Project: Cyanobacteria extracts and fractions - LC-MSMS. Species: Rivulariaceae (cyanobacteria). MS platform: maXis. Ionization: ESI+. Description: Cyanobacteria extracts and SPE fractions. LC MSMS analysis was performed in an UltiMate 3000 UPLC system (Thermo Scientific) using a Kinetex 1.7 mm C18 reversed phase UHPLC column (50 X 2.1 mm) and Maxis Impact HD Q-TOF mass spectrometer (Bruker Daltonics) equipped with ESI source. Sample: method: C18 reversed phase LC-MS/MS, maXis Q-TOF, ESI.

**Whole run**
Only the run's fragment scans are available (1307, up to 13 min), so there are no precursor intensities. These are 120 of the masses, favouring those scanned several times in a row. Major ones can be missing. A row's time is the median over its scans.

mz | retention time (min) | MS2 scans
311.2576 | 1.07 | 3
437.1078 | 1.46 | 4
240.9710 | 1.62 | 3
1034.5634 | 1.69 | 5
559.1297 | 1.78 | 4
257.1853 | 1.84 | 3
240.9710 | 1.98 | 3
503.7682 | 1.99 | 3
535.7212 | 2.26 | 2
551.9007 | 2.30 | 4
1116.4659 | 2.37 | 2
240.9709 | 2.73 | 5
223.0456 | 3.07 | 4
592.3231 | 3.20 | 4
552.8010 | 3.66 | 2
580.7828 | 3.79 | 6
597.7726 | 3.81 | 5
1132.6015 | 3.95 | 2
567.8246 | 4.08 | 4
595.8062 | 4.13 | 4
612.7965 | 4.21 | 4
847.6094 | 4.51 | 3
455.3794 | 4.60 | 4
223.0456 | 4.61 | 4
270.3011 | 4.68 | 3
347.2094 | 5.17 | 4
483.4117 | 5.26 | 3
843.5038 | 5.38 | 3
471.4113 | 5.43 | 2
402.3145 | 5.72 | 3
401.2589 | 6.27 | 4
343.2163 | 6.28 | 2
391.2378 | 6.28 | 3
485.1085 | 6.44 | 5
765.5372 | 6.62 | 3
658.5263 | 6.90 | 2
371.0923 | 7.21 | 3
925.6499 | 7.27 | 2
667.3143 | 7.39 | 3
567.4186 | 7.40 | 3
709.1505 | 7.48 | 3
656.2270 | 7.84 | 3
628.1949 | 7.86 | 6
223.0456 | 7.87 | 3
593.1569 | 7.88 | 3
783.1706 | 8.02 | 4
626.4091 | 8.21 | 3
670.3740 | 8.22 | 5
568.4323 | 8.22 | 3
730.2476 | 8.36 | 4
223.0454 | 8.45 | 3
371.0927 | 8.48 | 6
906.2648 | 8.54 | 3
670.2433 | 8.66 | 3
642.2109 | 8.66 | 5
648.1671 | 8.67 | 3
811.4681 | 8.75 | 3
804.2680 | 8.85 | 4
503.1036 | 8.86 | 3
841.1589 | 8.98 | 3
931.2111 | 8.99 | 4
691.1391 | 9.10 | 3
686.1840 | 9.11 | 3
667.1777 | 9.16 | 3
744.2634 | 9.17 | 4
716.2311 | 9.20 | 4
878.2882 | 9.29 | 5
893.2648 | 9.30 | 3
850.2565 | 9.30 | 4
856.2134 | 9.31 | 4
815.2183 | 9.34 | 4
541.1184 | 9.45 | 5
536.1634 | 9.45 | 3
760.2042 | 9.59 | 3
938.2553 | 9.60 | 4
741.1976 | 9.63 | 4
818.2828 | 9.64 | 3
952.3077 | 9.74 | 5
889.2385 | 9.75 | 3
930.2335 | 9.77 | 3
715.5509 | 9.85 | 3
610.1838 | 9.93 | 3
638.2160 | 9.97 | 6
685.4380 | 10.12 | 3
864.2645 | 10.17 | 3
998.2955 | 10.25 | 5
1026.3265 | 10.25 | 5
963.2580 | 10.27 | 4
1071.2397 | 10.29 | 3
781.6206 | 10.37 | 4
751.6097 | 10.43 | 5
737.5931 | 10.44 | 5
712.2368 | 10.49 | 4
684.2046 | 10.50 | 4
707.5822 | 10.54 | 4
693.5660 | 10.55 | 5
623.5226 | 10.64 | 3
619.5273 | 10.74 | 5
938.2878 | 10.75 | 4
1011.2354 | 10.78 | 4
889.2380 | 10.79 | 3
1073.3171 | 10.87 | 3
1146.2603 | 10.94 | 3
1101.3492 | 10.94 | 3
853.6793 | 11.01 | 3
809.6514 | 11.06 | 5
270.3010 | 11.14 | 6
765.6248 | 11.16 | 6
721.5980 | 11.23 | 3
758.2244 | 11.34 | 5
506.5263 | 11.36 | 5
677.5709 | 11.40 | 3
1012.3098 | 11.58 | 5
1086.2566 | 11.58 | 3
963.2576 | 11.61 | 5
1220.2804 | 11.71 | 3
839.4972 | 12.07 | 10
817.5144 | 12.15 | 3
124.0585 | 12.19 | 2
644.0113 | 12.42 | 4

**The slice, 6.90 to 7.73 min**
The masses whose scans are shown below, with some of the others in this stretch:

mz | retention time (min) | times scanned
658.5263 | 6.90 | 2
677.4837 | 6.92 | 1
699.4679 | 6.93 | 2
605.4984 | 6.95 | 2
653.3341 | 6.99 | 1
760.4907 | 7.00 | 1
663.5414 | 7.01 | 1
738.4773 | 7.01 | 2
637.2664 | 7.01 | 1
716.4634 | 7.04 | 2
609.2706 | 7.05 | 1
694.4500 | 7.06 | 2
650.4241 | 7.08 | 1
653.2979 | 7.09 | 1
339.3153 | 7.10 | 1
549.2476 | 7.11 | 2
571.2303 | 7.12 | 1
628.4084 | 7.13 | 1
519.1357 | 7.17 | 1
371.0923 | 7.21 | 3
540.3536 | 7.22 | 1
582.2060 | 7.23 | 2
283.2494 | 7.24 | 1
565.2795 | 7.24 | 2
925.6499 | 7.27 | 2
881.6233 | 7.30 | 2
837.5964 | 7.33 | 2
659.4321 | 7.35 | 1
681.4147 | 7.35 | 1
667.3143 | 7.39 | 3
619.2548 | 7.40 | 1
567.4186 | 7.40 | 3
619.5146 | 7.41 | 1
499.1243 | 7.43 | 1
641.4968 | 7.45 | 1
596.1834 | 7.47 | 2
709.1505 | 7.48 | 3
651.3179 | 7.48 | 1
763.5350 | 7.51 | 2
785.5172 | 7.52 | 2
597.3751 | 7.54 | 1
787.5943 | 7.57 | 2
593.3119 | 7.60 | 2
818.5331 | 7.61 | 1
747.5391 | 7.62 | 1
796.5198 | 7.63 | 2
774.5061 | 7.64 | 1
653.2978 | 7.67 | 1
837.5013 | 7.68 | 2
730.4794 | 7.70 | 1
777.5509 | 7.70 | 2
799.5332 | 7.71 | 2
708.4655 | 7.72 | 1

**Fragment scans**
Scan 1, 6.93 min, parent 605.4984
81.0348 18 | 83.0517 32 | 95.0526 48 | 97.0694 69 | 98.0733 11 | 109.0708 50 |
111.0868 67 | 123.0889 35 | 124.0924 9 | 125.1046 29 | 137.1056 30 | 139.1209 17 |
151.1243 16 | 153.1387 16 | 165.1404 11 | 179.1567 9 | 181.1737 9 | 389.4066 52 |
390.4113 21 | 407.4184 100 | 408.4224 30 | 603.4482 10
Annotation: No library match. No confident formula. Fragments with one fitting formula: 153.1387 C9H17N2+, 81.0348 C5H5O+.

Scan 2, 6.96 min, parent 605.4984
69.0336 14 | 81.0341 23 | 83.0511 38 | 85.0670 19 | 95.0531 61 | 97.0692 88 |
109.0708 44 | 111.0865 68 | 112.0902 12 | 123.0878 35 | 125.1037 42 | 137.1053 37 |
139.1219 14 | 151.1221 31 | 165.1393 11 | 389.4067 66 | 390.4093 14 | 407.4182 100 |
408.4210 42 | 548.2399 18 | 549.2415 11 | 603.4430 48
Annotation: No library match. No confident formula. Fragments with one fitting formula: 165.1393 C10H17N2+.

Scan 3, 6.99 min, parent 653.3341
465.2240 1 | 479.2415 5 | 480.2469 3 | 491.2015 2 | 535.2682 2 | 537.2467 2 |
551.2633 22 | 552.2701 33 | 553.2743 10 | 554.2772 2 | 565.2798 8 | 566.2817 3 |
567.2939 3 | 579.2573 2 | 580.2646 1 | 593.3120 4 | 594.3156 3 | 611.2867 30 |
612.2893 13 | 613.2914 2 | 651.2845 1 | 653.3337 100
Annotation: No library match. Ranked ion formulas (unconfirmed): C35H50NaO10+ 0.13.

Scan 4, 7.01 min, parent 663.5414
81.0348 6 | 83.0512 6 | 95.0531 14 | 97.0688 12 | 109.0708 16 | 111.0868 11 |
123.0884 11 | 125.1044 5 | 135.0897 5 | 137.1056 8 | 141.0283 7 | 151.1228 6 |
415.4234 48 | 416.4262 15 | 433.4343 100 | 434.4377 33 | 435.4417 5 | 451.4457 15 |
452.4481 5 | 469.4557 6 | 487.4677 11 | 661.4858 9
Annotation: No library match. No confident formula. Fragments with one fitting formula: 151.1228 C9H15N2+, 141.0283 C5H5N2O3+.

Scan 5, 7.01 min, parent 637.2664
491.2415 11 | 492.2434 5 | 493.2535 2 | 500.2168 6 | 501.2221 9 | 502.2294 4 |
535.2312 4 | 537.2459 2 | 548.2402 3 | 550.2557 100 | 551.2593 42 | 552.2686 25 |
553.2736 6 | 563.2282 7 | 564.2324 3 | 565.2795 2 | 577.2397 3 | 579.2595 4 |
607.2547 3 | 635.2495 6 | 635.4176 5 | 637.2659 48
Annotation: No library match. Ranked ion formulas (unconfirmed): C28H46O14P+ 0.09.

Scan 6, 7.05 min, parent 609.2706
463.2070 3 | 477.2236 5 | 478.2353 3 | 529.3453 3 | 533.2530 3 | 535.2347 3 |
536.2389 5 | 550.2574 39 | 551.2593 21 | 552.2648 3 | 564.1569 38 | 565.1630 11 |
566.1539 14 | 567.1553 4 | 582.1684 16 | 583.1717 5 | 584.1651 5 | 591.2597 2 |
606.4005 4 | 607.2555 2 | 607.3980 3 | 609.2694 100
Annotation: Ion formula probably C32H42NaO10+.

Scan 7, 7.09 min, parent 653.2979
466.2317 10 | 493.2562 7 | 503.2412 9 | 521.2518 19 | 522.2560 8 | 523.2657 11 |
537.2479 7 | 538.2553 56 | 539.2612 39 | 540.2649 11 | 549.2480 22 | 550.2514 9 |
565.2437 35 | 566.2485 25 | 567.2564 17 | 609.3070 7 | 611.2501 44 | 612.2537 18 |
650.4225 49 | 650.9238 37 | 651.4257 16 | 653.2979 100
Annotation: Likely formula C37H40N4O7 ([M+H]+, ion C37H41N4O7+).
Peak formulas, by exact mass: 466.2317 C26H32N3O5+; 537.2479 C32H33N4O4+; 549.2480 C33H33N4O4+; 565.2437 C33H33N4O5+ loss of C4H8O2; 566.2485 C35H36NO6+ loss of C2H5N3O; 567.2564 C33H35N4O5+ loss of C4H6O2; 609.3070 C36H41N4O5+ loss of CO2; 611.2501 C34H35N4O7+ loss of C3H6; 653.2979 precursor

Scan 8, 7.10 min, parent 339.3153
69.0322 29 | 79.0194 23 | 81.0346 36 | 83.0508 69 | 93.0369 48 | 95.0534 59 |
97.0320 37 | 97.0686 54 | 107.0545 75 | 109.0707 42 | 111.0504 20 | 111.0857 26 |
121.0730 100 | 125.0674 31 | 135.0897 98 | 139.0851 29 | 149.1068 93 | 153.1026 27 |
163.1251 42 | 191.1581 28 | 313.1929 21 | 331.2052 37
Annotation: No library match. No confident formula. Fragments with one fitting formula: 81.0346 C5H5O+.

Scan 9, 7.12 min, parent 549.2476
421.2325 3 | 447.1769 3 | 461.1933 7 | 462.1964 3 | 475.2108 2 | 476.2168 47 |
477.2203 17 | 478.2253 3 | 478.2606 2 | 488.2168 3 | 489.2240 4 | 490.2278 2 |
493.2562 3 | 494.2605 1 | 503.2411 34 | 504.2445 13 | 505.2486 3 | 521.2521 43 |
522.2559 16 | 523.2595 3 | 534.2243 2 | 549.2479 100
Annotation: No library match. Ranked ion formulas (unconfirmed): C27H37N2O10+ 0.49.

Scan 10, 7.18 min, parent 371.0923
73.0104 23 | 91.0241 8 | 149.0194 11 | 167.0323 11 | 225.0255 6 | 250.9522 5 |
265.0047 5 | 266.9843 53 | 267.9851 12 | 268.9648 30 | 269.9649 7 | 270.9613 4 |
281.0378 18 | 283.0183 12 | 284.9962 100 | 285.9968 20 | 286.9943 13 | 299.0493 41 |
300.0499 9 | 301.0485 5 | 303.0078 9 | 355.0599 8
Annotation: Reads as iron adduct ion (FeC14H23N2O6+). This scan alone may not settle the call.

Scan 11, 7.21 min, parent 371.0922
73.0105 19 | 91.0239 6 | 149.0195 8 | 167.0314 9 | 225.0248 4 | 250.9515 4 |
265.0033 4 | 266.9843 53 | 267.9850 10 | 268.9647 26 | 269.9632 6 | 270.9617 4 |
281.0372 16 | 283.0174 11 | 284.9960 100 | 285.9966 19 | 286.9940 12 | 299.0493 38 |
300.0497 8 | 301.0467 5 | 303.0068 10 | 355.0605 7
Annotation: Reads as iron adduct ion (FeC14H23N2O6+). This scan alone may not settle the call.

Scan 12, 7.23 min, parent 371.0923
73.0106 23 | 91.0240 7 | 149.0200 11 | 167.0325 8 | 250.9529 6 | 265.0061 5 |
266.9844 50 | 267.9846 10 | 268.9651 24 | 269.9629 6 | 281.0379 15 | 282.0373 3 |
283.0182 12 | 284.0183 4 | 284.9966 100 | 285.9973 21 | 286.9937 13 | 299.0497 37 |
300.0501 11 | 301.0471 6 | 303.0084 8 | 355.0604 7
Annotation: Reads as iron adduct ion (FeC14H23N2O6+). This scan alone may not settle the call.

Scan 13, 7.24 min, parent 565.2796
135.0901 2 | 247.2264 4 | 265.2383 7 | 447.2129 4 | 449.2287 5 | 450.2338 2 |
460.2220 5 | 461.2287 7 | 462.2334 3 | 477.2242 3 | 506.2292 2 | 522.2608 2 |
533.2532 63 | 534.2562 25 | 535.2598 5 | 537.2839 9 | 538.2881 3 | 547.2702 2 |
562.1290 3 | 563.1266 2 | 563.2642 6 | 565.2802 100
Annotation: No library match. Ranked ion formulas (unconfirmed): C28H41N2O10+ 0.55. The first would be C28H40N2O10 as [M+H]+. Under C28H41N2O10+: peaks explained: 537.2839 C27H41N2O9+, 533.2532 C27H37N2O9+, 477.2242 C24H33N2O8+, 461.2287 C24H33N2O7+, 449.2287 C23H33N2O7+, 447.2129 C23H31N2O7+, 247.2264 C14H31O3+.

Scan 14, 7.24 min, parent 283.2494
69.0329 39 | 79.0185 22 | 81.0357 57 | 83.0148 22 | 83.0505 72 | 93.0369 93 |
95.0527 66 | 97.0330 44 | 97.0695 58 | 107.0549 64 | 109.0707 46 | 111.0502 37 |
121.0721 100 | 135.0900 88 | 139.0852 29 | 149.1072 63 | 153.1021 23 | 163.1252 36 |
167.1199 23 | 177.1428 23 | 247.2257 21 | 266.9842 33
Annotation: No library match. No confident formula. Mass differences fit 2 H2O to 247.2257. Fragments with one fitting formula: 79.0185 C5H3O+.

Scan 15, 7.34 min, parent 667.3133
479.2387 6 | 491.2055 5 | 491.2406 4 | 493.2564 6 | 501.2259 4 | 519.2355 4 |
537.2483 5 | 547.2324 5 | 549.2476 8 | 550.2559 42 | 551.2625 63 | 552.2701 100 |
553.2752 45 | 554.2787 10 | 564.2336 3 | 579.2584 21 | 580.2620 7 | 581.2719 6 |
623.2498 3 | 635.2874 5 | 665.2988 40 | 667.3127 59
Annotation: Likely formula C38H42N4O7 ([M+H]+, ion C38H43N4O7+).
Peak formulas, by exact mass: 537.2483 C32H33N4O4+; 547.2324 C33H31N4O4+; 549.2476 C33H33N4O4+; 551.2625 C33H35N4O4+; 579.2584 C34H35N4O5+ loss of C4H8O2; 581.2719 C34H37N4O5+ loss of C4H6O2; 635.2874 C37H39N4O6+ loss of CH4O; 667.3127 precursor

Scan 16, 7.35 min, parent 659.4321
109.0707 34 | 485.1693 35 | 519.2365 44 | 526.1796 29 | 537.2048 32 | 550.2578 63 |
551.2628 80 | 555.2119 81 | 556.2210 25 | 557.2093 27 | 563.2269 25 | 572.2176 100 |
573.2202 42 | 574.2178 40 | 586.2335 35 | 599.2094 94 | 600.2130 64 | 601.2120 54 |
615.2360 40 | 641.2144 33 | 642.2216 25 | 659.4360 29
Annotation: Ion formula probably C42H59O6+. Another ion of the same compound would help confirm this. Much of the strong signal is not assigned to this ion.

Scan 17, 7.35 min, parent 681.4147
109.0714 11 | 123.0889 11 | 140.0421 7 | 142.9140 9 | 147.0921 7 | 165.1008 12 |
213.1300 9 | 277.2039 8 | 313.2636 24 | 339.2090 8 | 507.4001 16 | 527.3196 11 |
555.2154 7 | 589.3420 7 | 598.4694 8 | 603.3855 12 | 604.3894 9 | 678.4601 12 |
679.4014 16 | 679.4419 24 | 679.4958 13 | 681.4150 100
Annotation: The ion is C42H58NaO6+. This scan alone may not settle the call.

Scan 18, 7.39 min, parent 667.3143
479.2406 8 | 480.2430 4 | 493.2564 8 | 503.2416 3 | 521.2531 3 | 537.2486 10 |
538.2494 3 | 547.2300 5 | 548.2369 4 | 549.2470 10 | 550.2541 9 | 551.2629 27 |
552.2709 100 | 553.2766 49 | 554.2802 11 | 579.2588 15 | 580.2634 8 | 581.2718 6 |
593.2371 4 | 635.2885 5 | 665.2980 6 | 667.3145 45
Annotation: Likely formula C38H42N4O7 ([M+H]+, ion C38H43N4O7+).
Peak formulas, by exact mass: 549.2470 C33H33N4O4+; 551.2629 C33H35N4O4+; 579.2588 C34H35N4O5+ loss of C4H8O2; 581.2718 C34H37N4O5+ loss of C4H6O2; 635.2885 C37H39N4O6+ loss of CH4O; 667.3145 precursor

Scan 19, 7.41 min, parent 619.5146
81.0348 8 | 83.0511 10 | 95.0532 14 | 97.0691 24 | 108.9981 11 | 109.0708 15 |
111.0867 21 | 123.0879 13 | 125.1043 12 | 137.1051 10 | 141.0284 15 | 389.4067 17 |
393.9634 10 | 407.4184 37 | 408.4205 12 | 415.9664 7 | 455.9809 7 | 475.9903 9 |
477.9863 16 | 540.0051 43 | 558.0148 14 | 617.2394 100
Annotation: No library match. No confident formula. Fragments with one fitting formula: 141.0284 C5H5N2O3+.

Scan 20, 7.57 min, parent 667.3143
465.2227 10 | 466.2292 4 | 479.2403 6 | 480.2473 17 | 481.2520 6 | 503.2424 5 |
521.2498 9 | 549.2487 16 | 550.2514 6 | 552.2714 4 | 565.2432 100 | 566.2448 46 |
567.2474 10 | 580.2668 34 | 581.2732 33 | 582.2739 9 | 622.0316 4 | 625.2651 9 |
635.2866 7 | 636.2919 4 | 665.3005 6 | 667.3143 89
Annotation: Ion formula probably C38H43N4O7+.
Peak formulas, by exact mass: 480.2473 C27H34N3O5+; 549.2487 C33H33N4O4+; 565.2432 C33H33N4O5+; 580.2668 C36H38NO6+ loss of C2H5N3O; 581.2732 C34H37N4O5+ loss of C4H6O2; 625.2651 C35H37N4O7+ loss of C3H6; 635.2866 C37H39N4O6+ loss of CH4O; 667.3143 precursor

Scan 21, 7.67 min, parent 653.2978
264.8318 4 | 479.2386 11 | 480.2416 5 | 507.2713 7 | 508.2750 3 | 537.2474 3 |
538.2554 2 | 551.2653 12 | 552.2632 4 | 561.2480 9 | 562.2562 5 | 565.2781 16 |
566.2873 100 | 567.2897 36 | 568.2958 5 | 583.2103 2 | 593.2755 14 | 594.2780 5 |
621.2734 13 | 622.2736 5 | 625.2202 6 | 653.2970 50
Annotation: Likely formula C37H40N4O7 ([M+H]+, ion C37H41N4O7+).

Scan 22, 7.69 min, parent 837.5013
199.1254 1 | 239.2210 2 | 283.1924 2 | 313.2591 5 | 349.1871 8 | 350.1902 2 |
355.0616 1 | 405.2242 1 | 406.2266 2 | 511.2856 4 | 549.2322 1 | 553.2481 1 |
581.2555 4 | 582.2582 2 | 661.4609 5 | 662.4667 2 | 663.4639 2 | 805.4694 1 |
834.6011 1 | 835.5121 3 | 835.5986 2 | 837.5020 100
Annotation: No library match. No confident formula. Mass differences fit CH4O to 805.4694, C6H8O6 to 661.4609.

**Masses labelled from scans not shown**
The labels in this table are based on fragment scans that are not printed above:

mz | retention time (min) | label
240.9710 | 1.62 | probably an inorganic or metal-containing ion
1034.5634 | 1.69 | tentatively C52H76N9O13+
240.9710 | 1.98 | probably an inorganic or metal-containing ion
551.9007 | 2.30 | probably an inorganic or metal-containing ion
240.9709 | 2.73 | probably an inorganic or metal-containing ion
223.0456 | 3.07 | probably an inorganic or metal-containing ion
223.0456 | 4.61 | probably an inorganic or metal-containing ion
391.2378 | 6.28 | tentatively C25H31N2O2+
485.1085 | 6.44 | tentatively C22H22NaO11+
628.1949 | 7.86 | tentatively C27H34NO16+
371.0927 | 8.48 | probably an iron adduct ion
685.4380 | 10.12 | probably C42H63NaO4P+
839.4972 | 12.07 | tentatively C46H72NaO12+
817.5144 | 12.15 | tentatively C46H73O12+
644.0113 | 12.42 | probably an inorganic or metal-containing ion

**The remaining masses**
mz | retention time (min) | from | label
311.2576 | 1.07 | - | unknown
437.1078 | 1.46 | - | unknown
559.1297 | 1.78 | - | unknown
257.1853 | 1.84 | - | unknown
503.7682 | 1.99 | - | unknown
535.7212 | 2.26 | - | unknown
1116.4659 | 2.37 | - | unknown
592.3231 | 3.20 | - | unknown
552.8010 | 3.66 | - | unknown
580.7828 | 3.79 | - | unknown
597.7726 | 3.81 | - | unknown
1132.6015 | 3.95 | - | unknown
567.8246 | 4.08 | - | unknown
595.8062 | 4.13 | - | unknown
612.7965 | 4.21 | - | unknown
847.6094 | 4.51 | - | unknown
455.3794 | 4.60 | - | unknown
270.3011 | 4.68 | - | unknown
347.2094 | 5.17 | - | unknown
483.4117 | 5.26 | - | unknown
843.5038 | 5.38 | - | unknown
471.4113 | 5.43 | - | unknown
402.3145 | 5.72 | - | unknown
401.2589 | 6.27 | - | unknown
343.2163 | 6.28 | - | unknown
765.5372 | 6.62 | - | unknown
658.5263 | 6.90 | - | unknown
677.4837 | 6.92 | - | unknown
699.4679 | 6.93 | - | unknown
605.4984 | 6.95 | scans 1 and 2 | unknown
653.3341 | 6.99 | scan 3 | unknown
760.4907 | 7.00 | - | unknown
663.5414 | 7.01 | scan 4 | unknown
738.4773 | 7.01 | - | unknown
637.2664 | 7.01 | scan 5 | unknown
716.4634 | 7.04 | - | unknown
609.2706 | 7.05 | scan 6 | tentatively C32H42NaO10+
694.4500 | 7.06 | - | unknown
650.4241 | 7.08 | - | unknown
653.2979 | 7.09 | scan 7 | probably C37H40N4O7 [M+H]+
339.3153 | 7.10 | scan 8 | unknown
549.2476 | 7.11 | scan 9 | unknown
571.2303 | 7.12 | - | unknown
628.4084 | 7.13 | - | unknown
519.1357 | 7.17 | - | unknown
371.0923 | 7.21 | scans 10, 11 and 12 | probably an iron adduct ion
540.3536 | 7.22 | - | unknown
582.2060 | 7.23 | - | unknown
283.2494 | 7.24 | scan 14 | unknown
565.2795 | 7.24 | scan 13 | unknown
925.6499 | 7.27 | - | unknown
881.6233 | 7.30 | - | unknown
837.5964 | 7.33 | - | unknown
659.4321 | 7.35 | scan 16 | tentatively C42H59O6+ (the spectrum may be mixed)
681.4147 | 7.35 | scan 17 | probably C42H58NaO6+
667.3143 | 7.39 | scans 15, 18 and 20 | probably C38H42N4O7 [M+H]+
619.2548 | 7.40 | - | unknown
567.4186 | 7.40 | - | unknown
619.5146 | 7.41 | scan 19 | unknown
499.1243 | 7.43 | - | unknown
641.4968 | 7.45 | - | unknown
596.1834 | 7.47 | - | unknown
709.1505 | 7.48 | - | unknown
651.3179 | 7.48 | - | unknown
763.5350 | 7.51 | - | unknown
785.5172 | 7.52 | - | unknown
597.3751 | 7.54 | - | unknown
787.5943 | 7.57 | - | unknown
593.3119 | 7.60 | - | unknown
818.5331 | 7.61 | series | probably an ethoxylated polymer, one of a series with steps of C2H4O
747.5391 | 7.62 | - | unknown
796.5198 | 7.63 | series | probably an ethoxylated polymer, one of a series with steps of C2H4O
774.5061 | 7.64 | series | probably an ethoxylated polymer, one of a series with steps of C2H4O
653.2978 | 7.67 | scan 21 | probably C37H40N4O7 [M+H]+
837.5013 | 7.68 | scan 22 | unknown
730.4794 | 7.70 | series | probably an ethoxylated polymer, one of a series with steps of C2H4O
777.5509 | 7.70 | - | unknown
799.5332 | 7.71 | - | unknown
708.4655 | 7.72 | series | probably an ethoxylated polymer, one of a series with steps of C2H4O
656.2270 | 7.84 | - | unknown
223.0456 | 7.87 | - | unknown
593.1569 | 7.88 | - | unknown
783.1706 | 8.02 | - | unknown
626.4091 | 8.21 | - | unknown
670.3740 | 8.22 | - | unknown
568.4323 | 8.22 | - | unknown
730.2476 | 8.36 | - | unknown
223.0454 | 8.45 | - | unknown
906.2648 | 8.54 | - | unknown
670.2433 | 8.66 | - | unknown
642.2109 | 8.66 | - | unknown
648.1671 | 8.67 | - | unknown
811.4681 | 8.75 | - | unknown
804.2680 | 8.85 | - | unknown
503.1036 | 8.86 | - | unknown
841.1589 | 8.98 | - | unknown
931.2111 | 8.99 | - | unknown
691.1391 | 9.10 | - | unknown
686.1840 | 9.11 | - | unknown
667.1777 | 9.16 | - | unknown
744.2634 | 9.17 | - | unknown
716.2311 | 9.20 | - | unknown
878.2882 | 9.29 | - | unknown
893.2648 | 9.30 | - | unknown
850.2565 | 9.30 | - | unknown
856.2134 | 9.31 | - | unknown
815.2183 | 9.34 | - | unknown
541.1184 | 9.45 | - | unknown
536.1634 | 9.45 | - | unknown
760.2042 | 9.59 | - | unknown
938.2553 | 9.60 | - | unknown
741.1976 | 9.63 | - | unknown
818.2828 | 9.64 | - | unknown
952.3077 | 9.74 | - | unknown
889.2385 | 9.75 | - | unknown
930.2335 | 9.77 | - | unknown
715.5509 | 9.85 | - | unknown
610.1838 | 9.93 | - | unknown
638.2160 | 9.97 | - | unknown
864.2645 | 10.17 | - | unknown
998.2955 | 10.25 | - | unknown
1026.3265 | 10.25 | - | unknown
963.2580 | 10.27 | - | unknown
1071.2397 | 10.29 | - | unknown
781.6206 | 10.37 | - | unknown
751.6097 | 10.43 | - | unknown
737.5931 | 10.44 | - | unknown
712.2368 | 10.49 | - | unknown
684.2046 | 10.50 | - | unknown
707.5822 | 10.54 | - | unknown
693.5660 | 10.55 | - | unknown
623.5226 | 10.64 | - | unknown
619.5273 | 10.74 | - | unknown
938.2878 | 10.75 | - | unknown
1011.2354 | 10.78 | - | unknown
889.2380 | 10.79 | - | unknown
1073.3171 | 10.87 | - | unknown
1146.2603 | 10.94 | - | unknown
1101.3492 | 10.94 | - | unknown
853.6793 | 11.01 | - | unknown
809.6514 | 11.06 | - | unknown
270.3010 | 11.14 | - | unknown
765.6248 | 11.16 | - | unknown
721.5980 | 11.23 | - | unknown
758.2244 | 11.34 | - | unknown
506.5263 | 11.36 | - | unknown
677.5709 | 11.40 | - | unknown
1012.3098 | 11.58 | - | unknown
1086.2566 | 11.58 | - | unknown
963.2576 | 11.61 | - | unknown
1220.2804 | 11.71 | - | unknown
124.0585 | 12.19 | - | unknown